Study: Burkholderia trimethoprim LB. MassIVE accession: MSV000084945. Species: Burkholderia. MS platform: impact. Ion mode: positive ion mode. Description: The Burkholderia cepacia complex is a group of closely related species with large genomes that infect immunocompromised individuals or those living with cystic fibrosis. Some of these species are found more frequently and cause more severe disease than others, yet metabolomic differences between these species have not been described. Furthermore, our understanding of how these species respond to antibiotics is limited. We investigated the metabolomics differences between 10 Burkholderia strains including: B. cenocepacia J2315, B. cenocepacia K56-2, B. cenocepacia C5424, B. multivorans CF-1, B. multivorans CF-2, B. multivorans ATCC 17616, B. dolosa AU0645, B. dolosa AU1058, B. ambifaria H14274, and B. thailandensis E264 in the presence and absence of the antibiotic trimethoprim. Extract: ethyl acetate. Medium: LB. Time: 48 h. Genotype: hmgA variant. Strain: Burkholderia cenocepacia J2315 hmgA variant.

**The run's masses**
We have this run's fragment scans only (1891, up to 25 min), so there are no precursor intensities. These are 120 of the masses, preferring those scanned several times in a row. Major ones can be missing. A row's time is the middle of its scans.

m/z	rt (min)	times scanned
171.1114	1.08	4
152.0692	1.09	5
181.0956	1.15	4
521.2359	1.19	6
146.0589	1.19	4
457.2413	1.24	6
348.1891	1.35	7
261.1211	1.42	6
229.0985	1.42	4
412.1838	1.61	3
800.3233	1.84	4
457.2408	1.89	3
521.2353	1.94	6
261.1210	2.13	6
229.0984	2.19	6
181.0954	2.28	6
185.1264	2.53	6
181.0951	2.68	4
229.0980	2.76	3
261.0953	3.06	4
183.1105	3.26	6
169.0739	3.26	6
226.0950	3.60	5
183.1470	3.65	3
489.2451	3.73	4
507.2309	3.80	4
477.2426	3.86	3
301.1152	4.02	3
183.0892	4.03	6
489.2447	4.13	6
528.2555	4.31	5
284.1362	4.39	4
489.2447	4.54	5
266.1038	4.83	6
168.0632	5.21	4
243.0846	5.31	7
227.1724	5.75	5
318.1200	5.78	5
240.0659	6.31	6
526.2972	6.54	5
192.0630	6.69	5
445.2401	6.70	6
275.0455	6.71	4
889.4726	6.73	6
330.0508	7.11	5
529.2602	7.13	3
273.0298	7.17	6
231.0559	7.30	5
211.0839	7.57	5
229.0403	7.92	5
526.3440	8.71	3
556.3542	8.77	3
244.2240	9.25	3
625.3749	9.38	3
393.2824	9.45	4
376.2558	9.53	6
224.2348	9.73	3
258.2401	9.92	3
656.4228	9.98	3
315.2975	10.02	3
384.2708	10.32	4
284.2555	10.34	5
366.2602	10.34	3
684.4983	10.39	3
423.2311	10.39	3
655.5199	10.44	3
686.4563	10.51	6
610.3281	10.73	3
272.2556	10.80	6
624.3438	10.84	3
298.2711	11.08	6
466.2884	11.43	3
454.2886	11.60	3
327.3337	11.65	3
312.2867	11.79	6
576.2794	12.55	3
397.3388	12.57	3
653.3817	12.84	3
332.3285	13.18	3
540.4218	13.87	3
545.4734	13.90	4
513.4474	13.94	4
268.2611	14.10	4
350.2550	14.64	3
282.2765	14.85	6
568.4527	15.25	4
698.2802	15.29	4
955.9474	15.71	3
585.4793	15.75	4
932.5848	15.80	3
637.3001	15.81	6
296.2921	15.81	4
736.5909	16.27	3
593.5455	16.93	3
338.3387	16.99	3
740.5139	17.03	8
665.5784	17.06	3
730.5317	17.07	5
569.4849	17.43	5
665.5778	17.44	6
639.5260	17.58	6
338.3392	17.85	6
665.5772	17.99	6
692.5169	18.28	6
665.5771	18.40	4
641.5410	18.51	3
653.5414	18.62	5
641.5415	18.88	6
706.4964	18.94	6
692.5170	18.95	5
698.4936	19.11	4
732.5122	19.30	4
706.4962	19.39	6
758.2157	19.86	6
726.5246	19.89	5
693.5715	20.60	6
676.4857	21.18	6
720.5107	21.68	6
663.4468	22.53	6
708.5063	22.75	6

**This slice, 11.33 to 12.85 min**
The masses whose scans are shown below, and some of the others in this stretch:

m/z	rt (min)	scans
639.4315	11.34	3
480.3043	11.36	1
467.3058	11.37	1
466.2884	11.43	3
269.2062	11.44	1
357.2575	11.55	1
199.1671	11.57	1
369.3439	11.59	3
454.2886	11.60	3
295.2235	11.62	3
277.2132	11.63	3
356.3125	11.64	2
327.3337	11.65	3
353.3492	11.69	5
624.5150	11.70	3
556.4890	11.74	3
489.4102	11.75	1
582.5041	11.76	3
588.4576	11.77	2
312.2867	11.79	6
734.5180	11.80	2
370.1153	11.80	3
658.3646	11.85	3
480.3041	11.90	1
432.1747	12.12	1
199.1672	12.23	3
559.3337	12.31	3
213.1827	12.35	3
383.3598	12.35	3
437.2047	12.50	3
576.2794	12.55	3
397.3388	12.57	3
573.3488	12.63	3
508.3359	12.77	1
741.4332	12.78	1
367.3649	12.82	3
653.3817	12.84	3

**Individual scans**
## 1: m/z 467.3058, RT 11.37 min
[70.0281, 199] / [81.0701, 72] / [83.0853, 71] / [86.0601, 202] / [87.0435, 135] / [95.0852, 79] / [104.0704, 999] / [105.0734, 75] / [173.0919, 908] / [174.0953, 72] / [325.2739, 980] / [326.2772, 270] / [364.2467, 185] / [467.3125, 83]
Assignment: Fragments with one fitting formula: 173.0919 C7H13N2O3+, 104.0704 C4H10NO2+, 95.0852 C7H11+, 87.0435 C4H7O2+, 86.0601 C4H8NO+, 83.0853 C6H11+, 81.0701 C6H9+, 70.0281 C3H4NO+. Candidate ion formulas, none certain: C25H43N2O6+, score 0.13.

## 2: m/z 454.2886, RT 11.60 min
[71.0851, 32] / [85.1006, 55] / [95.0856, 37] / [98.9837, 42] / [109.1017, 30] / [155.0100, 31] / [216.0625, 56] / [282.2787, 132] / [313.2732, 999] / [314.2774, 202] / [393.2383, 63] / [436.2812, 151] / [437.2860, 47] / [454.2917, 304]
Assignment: Level 3: LPE 16:0 | C21H44NO7P | [M+H]+.
Peak formulas, by exact mass:
m/z 454.2917 precursor
m/z 436.2812 C21H43NO6P+ (H2O lost)
m/z 393.2383 C19H38O6P+ (C2H7NO lost)
m/z 313.2732 C19H37O3+
m/z 282.2787 C18H36NO+
m/z 216.0625 C5H15NO6P+
m/z 98.9837 H4O4P+
m/z 85.1006 C6H13+

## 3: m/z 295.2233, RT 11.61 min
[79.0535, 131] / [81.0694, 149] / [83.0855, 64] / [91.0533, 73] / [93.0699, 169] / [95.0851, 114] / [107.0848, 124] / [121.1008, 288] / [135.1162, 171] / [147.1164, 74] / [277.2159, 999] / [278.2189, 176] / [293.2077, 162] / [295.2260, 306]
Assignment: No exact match. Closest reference: FA 18:2;O3 ([M+H-2H2O]+ 293.2111), shifted by +2.0157 (+H2). Ion formula C18H31O3+. Probably two more hydrogens (a reduced form); the site is not known. The link is tentative.
Peak formulas, by exact mass:
m/z 295.2260 precursor
m/z 277.2159 C18H29O2+ (H2O lost)
m/z 147.1164 C11H15+
m/z 135.1162 C10H15+
m/z 121.1008 C9H13+
m/z 107.0848 C8H11+
m/z 95.0851 C7H11+
m/z 93.0699 C7H9+
m/z 91.0533 C7H7+
m/z 83.0855 C6H11+
m/z 81.0694 C6H9+
m/z 79.0535 C6H7+

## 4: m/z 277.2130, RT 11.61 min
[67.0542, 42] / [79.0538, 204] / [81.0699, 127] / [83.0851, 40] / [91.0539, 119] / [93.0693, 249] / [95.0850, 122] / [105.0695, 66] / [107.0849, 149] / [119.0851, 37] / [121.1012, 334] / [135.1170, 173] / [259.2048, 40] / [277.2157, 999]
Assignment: Ion formula C18H29O2+; adduct and structure open. Confidence 1.00. Class: Fatty Acyls.
Peak formulas, by exact mass:
m/z 277.2157 precursor
m/z 259.2048 C18H27O+ (H2O lost)
m/z 135.1170 C10H15+
m/z 121.1012 C9H13+
m/z 119.0851 C9H11+
m/z 107.0849 C8H11+
m/z 105.0695 C8H9+
m/z 95.0850 C7H11+
m/z 93.0693 C7H9+
m/z 91.0539 C7H7+
m/z 83.0851 C6H11+
m/z 81.0699 C6H9+
m/z 79.0538 C6H7+
m/z 67.0542 C5H7+

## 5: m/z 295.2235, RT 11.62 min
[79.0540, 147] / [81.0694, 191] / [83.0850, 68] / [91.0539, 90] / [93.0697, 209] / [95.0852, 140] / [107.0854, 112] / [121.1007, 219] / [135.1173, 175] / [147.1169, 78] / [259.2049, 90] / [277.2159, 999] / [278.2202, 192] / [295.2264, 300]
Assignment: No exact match. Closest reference: FA 18:2;O3 ([M+H-2H2O]+ 293.2111), shifted by +2.0157 (+H2). Ion formula C18H31O3+. Probably two more hydrogens (a reduced form); the site is not known. The formula is firmer than the structure.
Peak formulas, by exact mass:
m/z 295.2264 precursor
m/z 277.2159 C18H29O2+ (H2O lost)
m/z 259.2049 C18H27O+ (2 H2O lost)
m/z 147.1169 C11H15+
m/z 135.1173 C10H15+
m/z 121.1007 C9H13+
m/z 107.0854 C8H11+
m/z 95.0852 C7H11+
m/z 93.0697 C7H9+
m/z 91.0539 C7H7+
m/z 83.0850 C6H11+
m/z 81.0694 C6H9+
m/z 79.0540 C6H7+

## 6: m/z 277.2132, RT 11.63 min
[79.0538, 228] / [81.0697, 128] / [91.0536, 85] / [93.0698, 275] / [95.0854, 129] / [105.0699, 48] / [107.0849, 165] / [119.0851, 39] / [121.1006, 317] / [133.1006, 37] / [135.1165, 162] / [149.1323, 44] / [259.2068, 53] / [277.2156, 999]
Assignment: Ion formula C18H29O2+; adduct and structure open. Confidence 1.00.
Peak formulas, by exact mass:
m/z 277.2156 precursor
m/z 149.1323 C11H17+
m/z 135.1165 C10H15+
m/z 133.1006 C10H13+
m/z 121.1006 C9H13+
m/z 119.0851 C9H11+
m/z 107.0849 C8H11+
m/z 105.0699 C8H9+
m/z 95.0854 C7H11+
m/z 93.0698 C7H9+
m/z 91.0536 C7H7+
m/z 81.0697 C6H9+
m/z 79.0538 C6H7+

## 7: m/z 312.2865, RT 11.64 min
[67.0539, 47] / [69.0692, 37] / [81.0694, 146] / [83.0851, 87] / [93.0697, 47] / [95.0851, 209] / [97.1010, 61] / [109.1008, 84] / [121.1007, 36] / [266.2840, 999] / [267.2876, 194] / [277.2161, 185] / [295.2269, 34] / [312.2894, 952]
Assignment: Likely formula C19H37NO2 ([M+H]+, ion C19H38NO2+). Confidence 0.94. Class: Carboxylic acids and derivatives.
Peak formulas, by exact mass:
m/z 312.2894 precursor
m/z 266.2840 C18H36N+ (CH2O2 lost)
m/z 109.1008 C8H13+
m/z 97.1010 C7H13+
m/z 95.0851 C7H11+
m/z 93.0697 C7H9+
m/z 83.0851 C6H11+
m/z 81.0694 C6H9+
m/z 67.0539 C5H7+

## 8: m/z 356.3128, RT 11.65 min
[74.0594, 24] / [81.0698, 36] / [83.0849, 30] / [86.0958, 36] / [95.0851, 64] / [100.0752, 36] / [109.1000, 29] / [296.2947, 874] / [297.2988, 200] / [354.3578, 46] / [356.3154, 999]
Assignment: Likely formula C21H41NO3 ([M+H]+, ion C21H42NO3+). Confidence 0.90.
Peak formulas, by exact mass:
m/z 356.3154 precursor
m/z 296.2947 C19H38NO+ (C2H4O2 lost)
m/z 100.0752 C5H10NO+
m/z 95.0851 C7H11+
m/z 86.0958 C5H12N+
m/z 81.0698 C6H9+

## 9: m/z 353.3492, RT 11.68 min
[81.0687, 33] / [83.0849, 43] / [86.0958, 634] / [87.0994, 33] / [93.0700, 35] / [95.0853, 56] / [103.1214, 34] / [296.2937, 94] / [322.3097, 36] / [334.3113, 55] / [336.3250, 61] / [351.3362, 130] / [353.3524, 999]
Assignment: Likely formula C22H44N2O ([M+H]+, ion C22H45N2O+). Confidence 0.92.
Peak formulas, by exact mass:
m/z 353.3524 precursor
m/z 336.3250 C22H42NO+ (NH3 lost)
m/z 322.3097 C21H40NO+ (CH5N lost)
m/z 296.2937 C19H38NO+ (C3H7N lost)
m/z 95.0853 C7H11+
m/z 93.0700 C7H9+
m/z 86.0958 C5H12N+
m/z 83.0849 C6H11+

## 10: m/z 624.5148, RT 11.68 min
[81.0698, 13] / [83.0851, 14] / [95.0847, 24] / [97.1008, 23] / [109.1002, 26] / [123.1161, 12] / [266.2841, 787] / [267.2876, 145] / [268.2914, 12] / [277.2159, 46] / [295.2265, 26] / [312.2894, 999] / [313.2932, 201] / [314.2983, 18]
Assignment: Ion formula probably C37H70NO6+. Confidence 0.72.
Peak formulas, by exact mass:
m/z 312.2894 C19H38NO2+
m/z 277.2159 C18H29O2+
m/z 266.2841 C18H36N+

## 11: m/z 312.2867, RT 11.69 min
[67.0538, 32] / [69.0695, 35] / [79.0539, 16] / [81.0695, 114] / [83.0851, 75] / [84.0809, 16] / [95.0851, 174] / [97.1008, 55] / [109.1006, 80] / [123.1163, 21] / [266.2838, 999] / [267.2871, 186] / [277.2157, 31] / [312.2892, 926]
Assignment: Ion formula C19H38NO2+; adduct and structure open. Confidence 1.00. Class: Carboxylic acids and derivatives.
Peak formulas, by exact mass:
m/z 312.2892 precursor
m/z 266.2838 C18H36N+ (CH2O2 lost)
m/z 109.1006 C8H13+
m/z 97.1008 C7H13+
m/z 95.0851 C7H11+
m/z 83.0851 C6H11+
m/z 81.0695 C6H9+

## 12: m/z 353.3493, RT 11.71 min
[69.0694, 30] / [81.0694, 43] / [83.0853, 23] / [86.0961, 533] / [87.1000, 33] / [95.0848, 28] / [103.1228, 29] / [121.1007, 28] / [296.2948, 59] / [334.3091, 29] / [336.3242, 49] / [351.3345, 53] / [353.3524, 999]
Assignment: Likely formula C22H44N2O ([M+H]+, ion C22H45N2O+). Confidence 0.94.
Peak formulas, by exact mass:
m/z 353.3524 precursor
m/z 336.3242 C22H42NO+ (NH3 lost)
m/z 296.2948 C19H38NO+ (C3H7N lost)
m/z 121.1007 C9H13+
m/z 103.1228 C5H15N2+
m/z 95.0848 C7H11+
m/z 86.0961 C5H12N+
m/z 83.0853 C6H11+
m/z 81.0694 C6H9+
m/z 69.0694 C5H9+

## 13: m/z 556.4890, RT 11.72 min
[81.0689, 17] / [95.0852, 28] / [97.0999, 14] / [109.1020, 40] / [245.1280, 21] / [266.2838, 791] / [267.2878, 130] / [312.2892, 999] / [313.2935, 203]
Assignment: Likely formula C33H65NO5 ([M+H]+, ion C33H66NO5+). Confidence 0.72.
Peak formulas, by exact mass:
m/z 312.2892 C19H38NO2+
m/z 266.2838 C18H36N+

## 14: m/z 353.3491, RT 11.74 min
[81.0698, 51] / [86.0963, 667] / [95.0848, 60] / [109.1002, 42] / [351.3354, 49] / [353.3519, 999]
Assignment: Ion formula probably C22H45N2O+. Confidence 0.76.
Peak formulas, by exact mass:
m/z 353.3519 precursor
m/z 109.1002 C8H13+
m/z 95.0848 C7H11+
m/z 86.0963 C5H12N+
m/z 81.0698 C6H9+

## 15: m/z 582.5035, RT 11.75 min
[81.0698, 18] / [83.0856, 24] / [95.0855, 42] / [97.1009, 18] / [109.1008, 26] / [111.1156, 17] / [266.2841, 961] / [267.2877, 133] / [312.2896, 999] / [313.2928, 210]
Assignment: Ion formula C35H68NO5+; adduct and structure open. Confidence 0.94.
Peak formulas, by exact mass:
m/z 312.2896 C19H38NO2+
m/z 266.2841 C18H36N+
m/z 95.0855 C7H11+

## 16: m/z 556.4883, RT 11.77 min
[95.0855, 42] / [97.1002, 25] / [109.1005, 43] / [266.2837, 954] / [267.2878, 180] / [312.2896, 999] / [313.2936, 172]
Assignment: Likely formula C33H65NO5 ([M+H]+, ion C33H66NO5+). Confidence 0.72.
Peak formulas, by exact mass:
m/z 312.2896 C19H38NO2+
m/z 266.2837 C18H36N+
m/z 109.1005 C8H13+
m/z 95.0855 C7H11+

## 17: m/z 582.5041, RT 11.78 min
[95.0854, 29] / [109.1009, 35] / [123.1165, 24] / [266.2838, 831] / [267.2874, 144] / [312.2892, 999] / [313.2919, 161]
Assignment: Ion formula C35H68NO5+; adduct and structure open. Confidence 0.94.
Peak formulas, by exact mass:
m/z 312.2892 C19H38NO2+
m/z 266.2838 C18H36N+

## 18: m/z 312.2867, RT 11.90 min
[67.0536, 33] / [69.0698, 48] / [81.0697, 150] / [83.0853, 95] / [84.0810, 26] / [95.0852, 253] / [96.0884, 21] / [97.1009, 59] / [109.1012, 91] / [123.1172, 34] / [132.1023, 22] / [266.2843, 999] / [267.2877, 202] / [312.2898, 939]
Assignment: Likely formula C19H37NO2 ([M+H]+, ion C19H38NO2+). Confidence 0.96. Class: Carboxylic acids and derivatives.
Peak formulas, by exact mass:
m/z 312.2898 precursor
m/z 266.2843 C18H36N+ (CH2O2 lost)
m/z 109.1012 C8H13+
m/z 97.1009 C7H13+
m/z 95.0852 C7H11+
m/z 83.0853 C6H11+
m/z 81.0697 C6H9+
m/z 69.0698 C5H9+

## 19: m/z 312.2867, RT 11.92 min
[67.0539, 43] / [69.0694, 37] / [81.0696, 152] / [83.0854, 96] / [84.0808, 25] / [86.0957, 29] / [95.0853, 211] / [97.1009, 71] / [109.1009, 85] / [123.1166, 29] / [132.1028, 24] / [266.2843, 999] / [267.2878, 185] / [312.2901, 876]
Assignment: Likely formula C19H37NO2 ([M+H]+, ion C19H38NO2+). Confidence 0.96. Class: Carboxylic acids and derivatives.
Peak formulas, by exact mass:
m/z 312.2901 precursor
m/z 266.2843 C18H36N+ (CH2O2 lost)
m/z 109.1009 C8H13+
m/z 97.1009 C7H13+
m/z 95.0853 C7H11+
m/z 83.0854 C6H11+
m/z 81.0696 C6H9+
m/z 67.0539 C5H7+

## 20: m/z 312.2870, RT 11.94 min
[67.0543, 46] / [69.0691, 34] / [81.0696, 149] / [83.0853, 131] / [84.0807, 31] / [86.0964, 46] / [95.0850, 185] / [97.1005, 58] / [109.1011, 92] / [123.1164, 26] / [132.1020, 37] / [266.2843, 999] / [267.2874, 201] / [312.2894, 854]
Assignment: Likely formula C19H37NO2 ([M+H]+, ion C19H38NO2+). Confidence 0.96. Class: Carboxylic acids and derivatives.
Peak formulas, by exact mass:
m/z 312.2894 precursor
m/z 266.2843 C18H36N+ (CH2O2 lost)
m/z 109.1011 C8H13+
m/z 97.1005 C7H13+
m/z 95.0850 C7H11+
m/z 86.0964 C5H12N+
m/z 83.0853 C6H11+
m/z 81.0696 C6H9+
m/z 67.0543 C5H7+

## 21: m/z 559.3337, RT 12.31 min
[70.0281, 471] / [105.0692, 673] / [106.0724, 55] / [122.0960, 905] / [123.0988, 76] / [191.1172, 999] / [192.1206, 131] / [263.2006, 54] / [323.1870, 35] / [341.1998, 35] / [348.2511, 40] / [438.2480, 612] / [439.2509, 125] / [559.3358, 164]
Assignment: Fragments with one fitting formula: 122.0960 C8H12N+, 105.0692 C8H9+, 70.0281 C3H4NO+.

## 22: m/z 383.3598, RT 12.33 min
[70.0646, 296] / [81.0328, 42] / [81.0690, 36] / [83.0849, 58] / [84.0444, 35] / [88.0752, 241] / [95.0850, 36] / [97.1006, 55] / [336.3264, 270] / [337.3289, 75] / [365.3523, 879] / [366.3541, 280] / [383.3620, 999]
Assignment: Likely formula C23H46N2O2 ([M+H]+, ion C23H47N2O2+). Confidence 0.93.
Peak formulas, by exact mass:
m/z 383.3620 precursor
m/z 365.3523 C23H45N2O+ (H2O lost)
m/z 336.3264 C22H42NO+ (CH5NO lost)
m/z 97.1006 C7H13+
m/z 95.0850 C7H11+
m/z 88.0752 C4H10NO+
m/z 83.0849 C6H11+
m/z 81.0690 C6H9+
m/z 81.0328 C5H5O+
m/z 70.0646 C4H8N+

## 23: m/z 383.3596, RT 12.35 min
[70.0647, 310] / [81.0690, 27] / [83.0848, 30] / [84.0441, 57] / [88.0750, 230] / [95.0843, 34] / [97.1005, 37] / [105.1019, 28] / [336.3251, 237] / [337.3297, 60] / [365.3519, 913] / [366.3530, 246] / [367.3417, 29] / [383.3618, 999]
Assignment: Likely formula C23H46N2O2 ([M+H]+, ion C23H47N2O2+). Confidence 0.92.
Peak formulas, by exact mass:
m/z 383.3618 precursor
m/z 365.3519 C23H45N2O+ (H2O lost)
m/z 336.3251 C22H42NO+ (CH5NO lost)
m/z 97.1005 C7H13+
m/z 88.0750 C4H10NO+
m/z 84.0441 C4H6NO+
m/z 70.0647 C4H8N+

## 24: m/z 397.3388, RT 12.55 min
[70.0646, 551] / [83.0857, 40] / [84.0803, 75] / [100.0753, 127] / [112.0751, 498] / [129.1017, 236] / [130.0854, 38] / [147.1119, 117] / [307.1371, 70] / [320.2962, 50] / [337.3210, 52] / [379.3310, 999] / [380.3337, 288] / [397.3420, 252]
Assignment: Likely formula C23H44N2O3 ([M+H]+, ion C23H45N2O3+). Confidence 0.86. Class: Carboxylic acids and derivatives.
Peak formulas, by exact mass:
m/z 397.3420 precursor
m/z 379.3310 C23H43N2O2+ (H2O lost)
m/z 337.3210 C21H41N2O+ (C2H4O2 lost)
m/z 147.1119 C6H15N2O2+
m/z 129.1017 C6H13N2O+
m/z 112.0751 C6H10NO+
m/z 100.0753 C5H10NO+
m/z 84.0803 C5H10N+
m/z 70.0646 C4H8N+

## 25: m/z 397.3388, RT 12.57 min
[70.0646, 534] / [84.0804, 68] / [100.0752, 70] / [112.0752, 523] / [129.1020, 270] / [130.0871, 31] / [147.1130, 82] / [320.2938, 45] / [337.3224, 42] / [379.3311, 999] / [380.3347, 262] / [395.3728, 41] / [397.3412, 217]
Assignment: Likely formula C23H44N2O3 ([M+H]+, ion C23H45N2O3+). Confidence 0.86. Class: Carboxylic acids and derivatives.
Peak formulas, by exact mass:
m/z 397.3412 precursor
m/z 379.3311 C23H43N2O2+ (H2O lost)
m/z 320.2938 C21H38NO+ (C2H7NO2 lost)
m/z 147.1130 C6H15N2O2+
m/z 129.1020 C6H13N2O+
m/z 112.0752 C6H10NO+
m/z 100.0752 C5H10NO+
m/z 84.0804 C5H10N+
m/z 70.0646 C4H8N+

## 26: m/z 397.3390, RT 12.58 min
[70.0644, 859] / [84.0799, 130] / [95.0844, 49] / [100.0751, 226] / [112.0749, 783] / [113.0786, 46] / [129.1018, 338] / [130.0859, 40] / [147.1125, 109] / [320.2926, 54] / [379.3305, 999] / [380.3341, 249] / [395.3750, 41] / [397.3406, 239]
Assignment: Likely formula C23H44N2O3 ([M+H]+, ion C23H45N2O3+). Confidence 0.86. Class: Carboxylic acids and derivatives.
Peak formulas, by exact mass:
m/z 397.3406 precursor
m/z 379.3305 C23H43N2O2+ (H2O lost)
m/z 147.1125 C6H15N2O2+
m/z 130.0859 C6H12NO2+
m/z 129.1018 C6H13N2O+
m/z 112.0749 C6H10NO+
m/z 100.0751 C5H10NO+
m/z 95.0844 C7H11+
m/z 84.0799 C5H10N+
m/z 70.0644 C4H8N+

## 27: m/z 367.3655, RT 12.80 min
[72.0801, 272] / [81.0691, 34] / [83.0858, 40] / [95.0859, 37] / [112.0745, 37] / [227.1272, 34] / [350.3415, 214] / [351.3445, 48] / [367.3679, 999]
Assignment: Lipid FA 19:1 amide of putrescine (C23H46N2O, [M+H]+); chains and positions are not fixed. Confidence 0.92.
Peak formulas, by exact mass:
m/z 367.3679 precursor
m/z 350.3415 C23H44NO+ (NH3 lost)
m/z 112.0745 C6H10NO+
m/z 95.0859 C7H11+
m/z 83.0858 C6H11+
m/z 81.0691 C6H9+
m/z 72.0801 C4H10N+

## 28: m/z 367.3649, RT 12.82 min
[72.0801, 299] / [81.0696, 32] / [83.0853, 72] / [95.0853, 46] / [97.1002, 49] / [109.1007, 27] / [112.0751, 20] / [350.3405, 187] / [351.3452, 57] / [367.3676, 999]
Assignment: Lipid FA 19:1 amide of putrescine (C23H46N2O, [M+H]+); chains and positions are not fixed. Confidence 0.93.
Peak formulas, by exact mass:
m/z 367.3676 precursor
m/z 350.3405 C23H44NO+ (NH3 lost)
m/z 112.0751 C6H10NO+
m/z 109.1007 C8H13+
m/z 97.1002 C7H13+
m/z 95.0853 C7H11+
m/z 83.0853 C6H11+
m/z 81.0696 C6H9+
m/z 72.0801 C4H10N+

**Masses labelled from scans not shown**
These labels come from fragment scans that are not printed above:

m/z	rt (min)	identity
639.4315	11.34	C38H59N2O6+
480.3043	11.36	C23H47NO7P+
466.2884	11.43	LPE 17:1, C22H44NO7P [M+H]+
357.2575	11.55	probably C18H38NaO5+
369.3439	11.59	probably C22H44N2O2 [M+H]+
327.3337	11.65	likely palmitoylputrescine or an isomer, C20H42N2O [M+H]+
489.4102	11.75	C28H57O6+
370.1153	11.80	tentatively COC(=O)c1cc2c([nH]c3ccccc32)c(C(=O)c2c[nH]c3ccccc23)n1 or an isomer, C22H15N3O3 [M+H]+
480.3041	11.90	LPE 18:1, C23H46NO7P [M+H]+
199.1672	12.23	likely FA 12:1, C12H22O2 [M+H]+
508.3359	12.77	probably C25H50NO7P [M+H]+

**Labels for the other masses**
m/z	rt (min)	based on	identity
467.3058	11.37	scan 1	unlabelled
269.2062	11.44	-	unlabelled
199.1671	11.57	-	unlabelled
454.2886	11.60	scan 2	LPE 16:0, C21H44NO7P [M+H]+
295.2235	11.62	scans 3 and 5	C18H31O3+
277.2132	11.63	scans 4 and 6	C18H29O2+
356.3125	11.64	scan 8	probably C21H41NO3 [M+H]+
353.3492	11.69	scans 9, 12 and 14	probably C22H44N2O [M+H]+
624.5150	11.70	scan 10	tentatively C37H70NO6+
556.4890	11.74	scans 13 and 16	probably C33H65NO5 [M+H]+
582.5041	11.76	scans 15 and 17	C35H68NO5+
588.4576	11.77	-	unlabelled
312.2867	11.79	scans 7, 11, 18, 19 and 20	probably C19H37NO2 [M+H]+
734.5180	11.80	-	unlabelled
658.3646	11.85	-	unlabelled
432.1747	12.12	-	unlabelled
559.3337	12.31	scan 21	unlabelled
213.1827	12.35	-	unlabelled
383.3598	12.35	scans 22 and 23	probably C23H46N2O2 [M+H]+
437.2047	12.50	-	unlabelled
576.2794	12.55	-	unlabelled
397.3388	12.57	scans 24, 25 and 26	probably C23H44N2O3 [M+H]+
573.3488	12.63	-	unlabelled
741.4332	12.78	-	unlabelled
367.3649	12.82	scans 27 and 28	FA 19:1 amide of putrescine, C23H46N2O [M+H]+
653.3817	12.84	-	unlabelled